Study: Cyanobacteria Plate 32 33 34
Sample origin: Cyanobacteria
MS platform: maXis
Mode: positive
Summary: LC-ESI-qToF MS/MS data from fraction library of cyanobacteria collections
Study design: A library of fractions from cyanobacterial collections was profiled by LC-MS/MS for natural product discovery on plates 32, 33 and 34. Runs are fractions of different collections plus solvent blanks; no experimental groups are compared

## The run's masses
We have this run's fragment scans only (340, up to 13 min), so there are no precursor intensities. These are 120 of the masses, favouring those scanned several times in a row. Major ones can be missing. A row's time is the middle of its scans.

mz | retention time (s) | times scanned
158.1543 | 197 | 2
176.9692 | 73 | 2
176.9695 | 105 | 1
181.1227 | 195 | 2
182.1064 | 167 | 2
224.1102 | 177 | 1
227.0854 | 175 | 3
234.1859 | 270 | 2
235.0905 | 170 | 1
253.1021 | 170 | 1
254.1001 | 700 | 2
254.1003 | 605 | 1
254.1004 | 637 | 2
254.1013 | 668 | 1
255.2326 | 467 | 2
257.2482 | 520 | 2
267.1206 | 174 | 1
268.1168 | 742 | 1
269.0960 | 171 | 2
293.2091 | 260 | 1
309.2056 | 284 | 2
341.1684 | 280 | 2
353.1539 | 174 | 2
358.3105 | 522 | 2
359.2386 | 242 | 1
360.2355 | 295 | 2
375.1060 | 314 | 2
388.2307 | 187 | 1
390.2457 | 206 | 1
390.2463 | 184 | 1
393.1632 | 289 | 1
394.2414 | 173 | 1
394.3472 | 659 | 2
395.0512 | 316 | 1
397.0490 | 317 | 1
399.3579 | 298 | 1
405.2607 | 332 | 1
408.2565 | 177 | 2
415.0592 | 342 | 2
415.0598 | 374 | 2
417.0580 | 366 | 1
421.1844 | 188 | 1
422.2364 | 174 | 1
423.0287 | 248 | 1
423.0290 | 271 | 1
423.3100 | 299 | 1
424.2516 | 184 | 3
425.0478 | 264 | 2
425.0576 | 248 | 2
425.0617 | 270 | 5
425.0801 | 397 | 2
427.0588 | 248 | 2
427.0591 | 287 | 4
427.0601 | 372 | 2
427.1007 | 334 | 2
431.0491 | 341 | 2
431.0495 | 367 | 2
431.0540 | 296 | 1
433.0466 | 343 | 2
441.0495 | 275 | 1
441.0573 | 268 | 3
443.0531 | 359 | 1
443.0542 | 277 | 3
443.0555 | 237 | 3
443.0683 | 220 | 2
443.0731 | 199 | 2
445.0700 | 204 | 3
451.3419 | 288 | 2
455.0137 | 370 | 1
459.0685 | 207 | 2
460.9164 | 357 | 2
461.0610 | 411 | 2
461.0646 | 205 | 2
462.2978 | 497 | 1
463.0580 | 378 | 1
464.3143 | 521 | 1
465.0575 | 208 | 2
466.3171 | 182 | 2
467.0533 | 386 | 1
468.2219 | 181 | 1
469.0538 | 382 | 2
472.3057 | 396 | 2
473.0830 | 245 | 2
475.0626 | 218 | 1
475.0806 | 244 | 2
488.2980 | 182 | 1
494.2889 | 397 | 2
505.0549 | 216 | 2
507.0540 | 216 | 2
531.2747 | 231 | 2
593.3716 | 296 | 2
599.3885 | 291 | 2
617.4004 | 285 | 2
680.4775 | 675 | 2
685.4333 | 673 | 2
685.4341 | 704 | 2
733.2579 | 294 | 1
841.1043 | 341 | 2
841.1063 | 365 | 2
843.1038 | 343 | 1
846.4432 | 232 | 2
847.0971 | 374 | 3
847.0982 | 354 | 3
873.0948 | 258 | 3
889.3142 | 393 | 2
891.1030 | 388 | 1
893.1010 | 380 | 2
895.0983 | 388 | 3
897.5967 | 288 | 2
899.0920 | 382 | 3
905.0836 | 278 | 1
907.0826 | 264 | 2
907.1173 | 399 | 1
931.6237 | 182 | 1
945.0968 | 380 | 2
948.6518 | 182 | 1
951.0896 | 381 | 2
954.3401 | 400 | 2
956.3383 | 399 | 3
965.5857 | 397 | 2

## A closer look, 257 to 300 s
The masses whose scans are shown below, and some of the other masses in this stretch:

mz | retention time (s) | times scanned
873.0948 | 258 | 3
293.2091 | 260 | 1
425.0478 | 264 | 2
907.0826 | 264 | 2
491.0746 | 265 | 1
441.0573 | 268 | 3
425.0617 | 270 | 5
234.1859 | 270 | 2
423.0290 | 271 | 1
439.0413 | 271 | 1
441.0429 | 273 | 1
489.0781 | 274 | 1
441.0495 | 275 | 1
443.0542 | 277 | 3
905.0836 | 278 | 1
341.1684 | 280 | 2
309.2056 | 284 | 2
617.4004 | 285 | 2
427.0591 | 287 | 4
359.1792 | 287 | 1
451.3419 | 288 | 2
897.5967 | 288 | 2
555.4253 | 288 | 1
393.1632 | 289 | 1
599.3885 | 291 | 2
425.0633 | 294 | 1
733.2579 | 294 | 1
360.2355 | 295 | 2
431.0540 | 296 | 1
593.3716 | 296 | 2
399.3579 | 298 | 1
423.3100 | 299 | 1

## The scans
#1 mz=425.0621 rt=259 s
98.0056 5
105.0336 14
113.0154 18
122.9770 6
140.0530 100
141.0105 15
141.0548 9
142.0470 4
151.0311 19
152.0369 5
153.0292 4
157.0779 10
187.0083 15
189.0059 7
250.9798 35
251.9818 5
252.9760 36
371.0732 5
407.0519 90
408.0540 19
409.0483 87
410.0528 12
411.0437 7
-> C17H24Cl3N2O2S+; most likely C17H23Cl3N2O2S as [M+H]+. No structure assigned. Confidence 0.99. Class: Fatty Acyls.
Peak formulas, by exact mass:
98.0056 C4H4NS+
105.0336 C7H5O+
113.0154 C6H6Cl+
141.0105 C7H6ClO+
151.0311 C9H8Cl+
157.0779 C9H14Cl+
371.0732 C17H21Cl2N2OS+
407.0519 C17H22Cl3N2OS+ (loss of H2O)
411.0437 C16H22Cl3N2O2S+ (loss of CH2)

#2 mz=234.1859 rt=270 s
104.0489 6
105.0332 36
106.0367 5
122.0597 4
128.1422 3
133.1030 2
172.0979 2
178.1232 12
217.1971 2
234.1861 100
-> [M+H]+ of C15H23NO; best candidate, uncertain: N,N-dibutylbenzamide, CCCCN(CCCC)C(=O)c1ccccc1. Confidence 0.51. Class: Benzene and substituted derivatives.
Structure candidates for C15H23NO [M+H]+, most likely first:
0.51 N,N-dibutylbenzamide, CCCCN(CCCC)C(=O)c1ccccc1
0.49 none of these
Peak formulas, by exact mass:
104.0489 C7H6N+
105.0332 C7H5O+
122.0597 C7H8NO+
128.1422 C8H18N+
178.1232 C11H16NO+ (loss of C4H8)
234.1861 precursor

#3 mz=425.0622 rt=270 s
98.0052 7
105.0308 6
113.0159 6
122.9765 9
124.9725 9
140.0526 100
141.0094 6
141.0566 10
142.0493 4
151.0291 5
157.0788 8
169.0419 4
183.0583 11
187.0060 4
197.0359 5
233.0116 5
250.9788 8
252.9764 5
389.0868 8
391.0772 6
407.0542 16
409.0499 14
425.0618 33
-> C17H24Cl3N2O2S+; most likely C17H23Cl3N2O2S as [M+H]+. No structure assigned. Confidence 0.95.
Peak formulas, by exact mass:
98.0052 C4H4NS+
122.9765 C4H5Cl2+
141.0094 C7H6ClO+
183.0583 C8H11N2OS+
197.0359 C10H10ClO2+
389.0868 C17H23Cl2N2O2S+ (loss of HCl)
425.0618 precursor

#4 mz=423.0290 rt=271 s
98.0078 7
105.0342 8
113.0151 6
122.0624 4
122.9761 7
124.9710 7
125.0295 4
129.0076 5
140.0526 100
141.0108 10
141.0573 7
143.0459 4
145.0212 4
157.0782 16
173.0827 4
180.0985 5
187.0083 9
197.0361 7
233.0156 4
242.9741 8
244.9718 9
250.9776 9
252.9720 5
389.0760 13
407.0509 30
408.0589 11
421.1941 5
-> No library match. Ranked ion formulas (unconfirmed): C12H17N4O7P2S+, score 0.08.

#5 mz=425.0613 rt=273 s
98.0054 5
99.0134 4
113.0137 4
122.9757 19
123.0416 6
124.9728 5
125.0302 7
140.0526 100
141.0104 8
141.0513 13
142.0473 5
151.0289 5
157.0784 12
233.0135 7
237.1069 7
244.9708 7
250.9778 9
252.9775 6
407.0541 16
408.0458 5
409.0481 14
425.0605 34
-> C17H24Cl3N2O2S+; most likely C17H23Cl3N2O2S as [M+H]+. No structure assigned. Confidence 0.95. Class: Fatty Acyls.
Peak formulas, by exact mass:
98.0054 C4H4NS+
122.9757 C4H5Cl2+
141.0104 C7H6ClO+
237.1069 C11H22ClOS+
250.9778 C10H10Cl3O+
425.0605 precursor

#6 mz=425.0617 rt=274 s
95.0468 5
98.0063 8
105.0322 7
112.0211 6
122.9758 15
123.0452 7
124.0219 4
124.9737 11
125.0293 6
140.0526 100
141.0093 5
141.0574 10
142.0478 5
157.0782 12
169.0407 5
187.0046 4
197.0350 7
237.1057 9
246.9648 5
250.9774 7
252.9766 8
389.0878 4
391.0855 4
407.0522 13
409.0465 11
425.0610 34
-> C17H24Cl3N2O2S+; most likely C17H23Cl3N2O2S as [M+H]+. No structure assigned. Confidence 0.96.
Peak formulas, by exact mass:
98.0063 C4H4NS+
112.0211 C5H6NS+
122.9758 C4H5Cl2+
124.0219 C6H6NS+
141.0093 C7H6ClO+
157.0782 C9H14Cl+
237.1057 C11H22ClOS+
250.9774 C10H10Cl3O+
407.0522 C17H22Cl3N2OS+ (loss of H2O)
425.0610 precursor

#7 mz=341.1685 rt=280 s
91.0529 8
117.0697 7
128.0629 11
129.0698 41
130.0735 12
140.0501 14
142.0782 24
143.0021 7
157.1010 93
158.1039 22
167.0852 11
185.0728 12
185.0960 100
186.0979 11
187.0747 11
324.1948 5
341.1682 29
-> Best ion formula, uncertain: C20H25N2OS+. Confidence 0.81.
Peak formulas, by exact mass:
117.0697 C9H9+
128.0629 C10H8+•
129.0698 C10H9+
142.0782 C11H10+•
157.1010 C12H13+
167.0852 C13H11+
185.0960 C13H13O+
341.1682 precursor

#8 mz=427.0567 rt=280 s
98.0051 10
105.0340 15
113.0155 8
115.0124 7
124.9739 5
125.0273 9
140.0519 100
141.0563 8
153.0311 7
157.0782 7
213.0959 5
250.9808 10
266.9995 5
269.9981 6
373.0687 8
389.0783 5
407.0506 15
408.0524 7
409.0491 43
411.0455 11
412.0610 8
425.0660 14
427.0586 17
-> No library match. Ranked ion formulas (unconfirmed): C17H13F2N2O9+, score 0.21. Precursor loses HF to 407.0506.

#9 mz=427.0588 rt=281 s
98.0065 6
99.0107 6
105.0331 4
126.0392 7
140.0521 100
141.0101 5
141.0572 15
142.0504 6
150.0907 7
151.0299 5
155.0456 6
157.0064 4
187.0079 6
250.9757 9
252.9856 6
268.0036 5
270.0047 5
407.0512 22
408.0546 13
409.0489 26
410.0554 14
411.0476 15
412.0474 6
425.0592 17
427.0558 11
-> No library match. No confident formula. Precursor loses H2O to 409.0489, HF to 407.0512. Low-mass fragments fit 142.0504 C6H8NO3+.

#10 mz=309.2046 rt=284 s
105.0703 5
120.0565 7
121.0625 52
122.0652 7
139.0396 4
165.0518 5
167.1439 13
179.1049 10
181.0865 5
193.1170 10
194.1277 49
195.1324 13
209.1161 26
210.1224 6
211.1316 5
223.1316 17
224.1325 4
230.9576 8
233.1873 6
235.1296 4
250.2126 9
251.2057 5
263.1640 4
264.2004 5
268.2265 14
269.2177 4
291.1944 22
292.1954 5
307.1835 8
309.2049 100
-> Best ion formula, uncertain: C16H30NaO4+. Confidence 0.63.
Peak formulas, by exact mass:
105.0703 C8H9+
120.0565 C8H8O+•
121.0625 C6H10NaO+
165.0518 C7H10NaO3+
167.1439 C11H19O+
179.1049 C9H16NaO2+
209.1161 C10H18NaO3+
233.1873 C14H26NaO+ (loss of C2H4O3)
235.1296 C12H20NaO3+ (loss of C4H10O)
291.1944 C16H28NaO3+ (loss of H2O)
309.2049 precursor

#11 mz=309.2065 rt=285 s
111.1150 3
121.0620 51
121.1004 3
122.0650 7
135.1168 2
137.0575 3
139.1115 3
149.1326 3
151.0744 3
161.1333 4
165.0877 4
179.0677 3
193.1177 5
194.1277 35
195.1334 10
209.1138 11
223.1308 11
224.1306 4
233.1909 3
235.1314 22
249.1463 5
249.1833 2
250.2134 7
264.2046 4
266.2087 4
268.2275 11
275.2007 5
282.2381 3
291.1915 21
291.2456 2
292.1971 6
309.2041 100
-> Best ion formula, uncertain: C16H30NaO4+. Confidence 0.63.
Peak formulas, by exact mass:
121.0620 C6H10NaO+
121.1004 C9H13+
135.1168 C10H15+
137.0575 C6H10NaO2+
139.1115 C9H15O+
149.1326 C11H17+
151.0744 C9H11O2+
161.1333 C12H17+
165.0877 C8H14NaO2+
179.0677 C8H12NaO3+
209.1138 C10H18NaO3+
223.1308 C11H20NaO3+ (loss of C5H10O)
233.1909 C16H25O+
235.1314 C12H20NaO3+ (loss of C4H10O)
249.1463 C13H22NaO3+ (loss of C3H8O)
249.1833 C14H26NaO2+ (loss of C2H4O2)
291.1915 C16H28NaO3+ (loss of H2O)
309.2041 precursor

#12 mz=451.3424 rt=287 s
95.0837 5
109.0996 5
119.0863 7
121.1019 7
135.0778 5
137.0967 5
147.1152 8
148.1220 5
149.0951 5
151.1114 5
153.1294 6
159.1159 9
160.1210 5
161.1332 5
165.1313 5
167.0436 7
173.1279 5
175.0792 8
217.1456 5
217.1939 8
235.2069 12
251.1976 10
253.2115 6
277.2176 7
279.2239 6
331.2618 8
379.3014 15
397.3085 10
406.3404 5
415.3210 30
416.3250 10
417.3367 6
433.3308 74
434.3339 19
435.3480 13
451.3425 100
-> Ion formula C27H47O5+; adduct and structure open. Confidence 0.98.
Peak formulas, by exact mass:
119.0863 C9H11+
121.1019 C9H13+
137.0967 C9H13O+
149.0951 C10H13O+
151.1114 C10H15O+
159.1159 C12H15+
161.1332 C12H17+
217.1939 C16H25+
235.2069 C16H27O+
277.2176 C18H29O2+
331.2618 C22H35O2+
379.3014 C27H39O+
397.3085 C27H41O2+ (loss of 3 H2O)
415.3210 C27H43O3+ (loss of 2 H2O)
433.3308 C27H45O4+ (loss of H2O)
451.3425 precursor

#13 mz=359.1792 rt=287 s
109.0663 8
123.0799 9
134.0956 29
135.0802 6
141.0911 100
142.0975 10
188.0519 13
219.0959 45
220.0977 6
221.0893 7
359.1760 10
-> [M+H]+ of C20H26N2O2S; best candidate, uncertain: COC(=CC(=O)N(C)C(Cc1ccccc1)c1nccs1)CC(C)C. Confidence 0.55.
Structure candidates for C20H26N2O2S [M+H]+, most likely first:
0.55 COC(=CC(=O)N(C)C(Cc1ccccc1)c1nccs1)CC(C)C
0.45 none of these
Peak formulas, by exact mass:
123.0799 C8H11O+
134.0956 C9H12N+
135.0802 C9H11O+
141.0911 C8H13O2+
188.0519 C11H10NS+
219.0959 C12H15N2S+
359.1760 precursor

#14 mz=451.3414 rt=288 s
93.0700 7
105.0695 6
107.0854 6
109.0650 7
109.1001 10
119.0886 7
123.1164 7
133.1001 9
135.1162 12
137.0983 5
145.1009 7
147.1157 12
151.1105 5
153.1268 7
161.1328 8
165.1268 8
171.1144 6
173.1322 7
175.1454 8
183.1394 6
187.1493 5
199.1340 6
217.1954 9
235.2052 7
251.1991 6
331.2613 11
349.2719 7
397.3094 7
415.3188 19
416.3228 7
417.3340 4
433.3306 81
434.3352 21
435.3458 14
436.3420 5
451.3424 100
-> Ion formula C27H47O5+; adduct and structure open. Confidence 0.98.
Peak formulas, by exact mass:
93.0700 C7H9+
105.0695 C8H9+
107.0854 C8H11+
109.0650 C7H9O+
109.1001 C8H13+
123.1164 C9H15+
133.1001 C10H13+
135.1162 C10H15+
145.1009 C11H13+
147.1157 C11H15+
153.1268 C10H17O+
161.1328 C12H17+
165.1268 C11H17O+
173.1322 C13H17+
187.1493 C14H19+
199.1340 C11H19O3+
217.1954 C16H25+
235.2052 C16H27O+
251.1991 C16H27O2+
331.2613 C22H35O2+
349.2719 C22H37O3+
397.3094 C27H41O2+ (loss of 3 H2O)
415.3188 C27H43O3+ (loss of 2 H2O)
433.3306 C27H45O4+ (loss of H2O)
451.3424 precursor

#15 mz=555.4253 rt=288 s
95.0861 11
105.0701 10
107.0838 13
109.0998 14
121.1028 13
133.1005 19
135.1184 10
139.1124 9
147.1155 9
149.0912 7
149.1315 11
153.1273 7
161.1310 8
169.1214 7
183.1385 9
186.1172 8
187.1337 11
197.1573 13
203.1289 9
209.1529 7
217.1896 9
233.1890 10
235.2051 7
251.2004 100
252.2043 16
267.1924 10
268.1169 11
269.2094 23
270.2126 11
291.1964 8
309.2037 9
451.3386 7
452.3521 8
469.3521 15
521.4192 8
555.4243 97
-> Best ion formula, uncertain: C32H59O7+. Confidence 0.53.
Structure candidates for C32H58O7 [M+H]+, most likely first:
0.14 CCCCC1CCC2(CCC(C)C(CCC(C)CCC(O)C(C)CCC(=O)O)O2)OC1CCC(C)CC(=O)O
0.05 CC(=O)OC(CCC(C)=CCCC=C(C)CCC=C(C)CCC(O)C(C)(C)O)C(C)(O)CCC(O)C(C)(C)O
0.03 CC(=O)OC(CCC(C)(O)C(O)CCC=C(C)CCC=C(C)CCC=C(C)C)C(C)(O)CCC(O)C(C)(C)O
0.78 none of these
Peak formulas, by exact mass:
95.0861 C7H11+
105.0701 C8H9+
133.1005 C10H13+
139.1124 C9H15O+
149.1315 C11H17+
153.1273 C10H17O+
169.1214 C10H17O2+
183.1385 C11H19O2+
187.1337 C10H19O3+
203.1289 C10H19O4+
209.1529 C13H21O2+
233.1890 C16H25O+
235.2051 C16H27O+
251.2004 C16H27O2+
269.2094 C16H29O3+
291.1964 C18H27O3+
309.2037 C18H29O4+
451.3386 C27H47O5+
469.3521 C27H49O6+ (loss of C5H10O)
555.4243 precursor

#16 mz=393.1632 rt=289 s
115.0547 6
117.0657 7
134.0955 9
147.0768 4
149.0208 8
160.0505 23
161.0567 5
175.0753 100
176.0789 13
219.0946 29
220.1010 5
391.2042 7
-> Best ion formula, uncertain: C23H25N2O2S+. Confidence 0.53.
Peak formulas, by exact mass:
115.0547 C9H7+
117.0657 C4H9N2O2+
134.0955 C9H12N+
175.0753 C11H11O2+
219.0946 C12H15N2S+

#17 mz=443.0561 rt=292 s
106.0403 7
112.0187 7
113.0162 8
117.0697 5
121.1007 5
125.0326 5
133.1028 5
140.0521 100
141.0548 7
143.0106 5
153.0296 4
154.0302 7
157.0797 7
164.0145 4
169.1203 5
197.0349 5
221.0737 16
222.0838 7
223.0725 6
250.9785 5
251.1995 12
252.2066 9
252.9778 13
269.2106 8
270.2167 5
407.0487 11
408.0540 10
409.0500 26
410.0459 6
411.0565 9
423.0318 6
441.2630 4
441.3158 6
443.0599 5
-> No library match. No confident formula. Low-mass fragments fit 121.1007 C9H13+, 117.0697 C9H9+.

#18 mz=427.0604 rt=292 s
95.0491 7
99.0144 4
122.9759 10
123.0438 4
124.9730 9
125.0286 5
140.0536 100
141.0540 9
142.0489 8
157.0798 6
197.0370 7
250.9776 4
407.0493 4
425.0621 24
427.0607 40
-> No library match. Ranked ion formulas (unconfirmed): C12H21N4O7P2S+, score 0.10.

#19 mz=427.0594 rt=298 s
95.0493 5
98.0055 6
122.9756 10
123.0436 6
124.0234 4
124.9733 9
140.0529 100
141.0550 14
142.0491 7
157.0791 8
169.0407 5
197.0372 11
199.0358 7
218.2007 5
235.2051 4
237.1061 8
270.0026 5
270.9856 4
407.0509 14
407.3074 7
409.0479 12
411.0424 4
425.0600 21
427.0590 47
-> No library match. No confident formula. Precursor loses H2O to 409.0479, HF to 407.0509. Low-mass fragments fit 142.0491 C6H8NO3+.

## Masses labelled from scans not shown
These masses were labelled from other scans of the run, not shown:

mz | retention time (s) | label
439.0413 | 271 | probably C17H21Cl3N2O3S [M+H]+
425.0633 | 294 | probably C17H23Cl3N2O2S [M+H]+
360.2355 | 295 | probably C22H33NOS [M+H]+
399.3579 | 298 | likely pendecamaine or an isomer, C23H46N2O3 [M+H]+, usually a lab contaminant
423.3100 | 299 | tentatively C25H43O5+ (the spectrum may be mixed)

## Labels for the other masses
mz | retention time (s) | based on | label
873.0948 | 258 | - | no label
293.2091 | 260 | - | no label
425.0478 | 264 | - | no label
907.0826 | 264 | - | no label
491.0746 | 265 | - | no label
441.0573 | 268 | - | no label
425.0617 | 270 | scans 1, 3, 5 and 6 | probably C17H23Cl3N2O2S [M+H]+
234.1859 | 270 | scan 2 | tentatively N,N-dibutylbenzamide, C15H23NO [M+H]+, usually a lab contaminant
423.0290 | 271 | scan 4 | no label
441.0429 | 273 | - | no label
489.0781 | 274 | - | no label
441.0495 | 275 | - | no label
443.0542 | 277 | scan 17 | no label
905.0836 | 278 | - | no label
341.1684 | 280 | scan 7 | tentatively C20H25N2OS+
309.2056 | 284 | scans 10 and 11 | tentatively C16H30NaO4+
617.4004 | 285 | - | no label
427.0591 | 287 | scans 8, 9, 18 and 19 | no label
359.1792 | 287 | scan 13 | tentatively COC(=CC(=O)N(C)C(Cc1ccccc1)c1nccs1)CC(C)C, C20H26N2O2S [M+H]+
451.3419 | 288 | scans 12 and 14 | C27H47O5+
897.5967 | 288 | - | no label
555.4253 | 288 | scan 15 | tentatively C32H59O7+
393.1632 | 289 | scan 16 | tentatively C23H25N2O2S+
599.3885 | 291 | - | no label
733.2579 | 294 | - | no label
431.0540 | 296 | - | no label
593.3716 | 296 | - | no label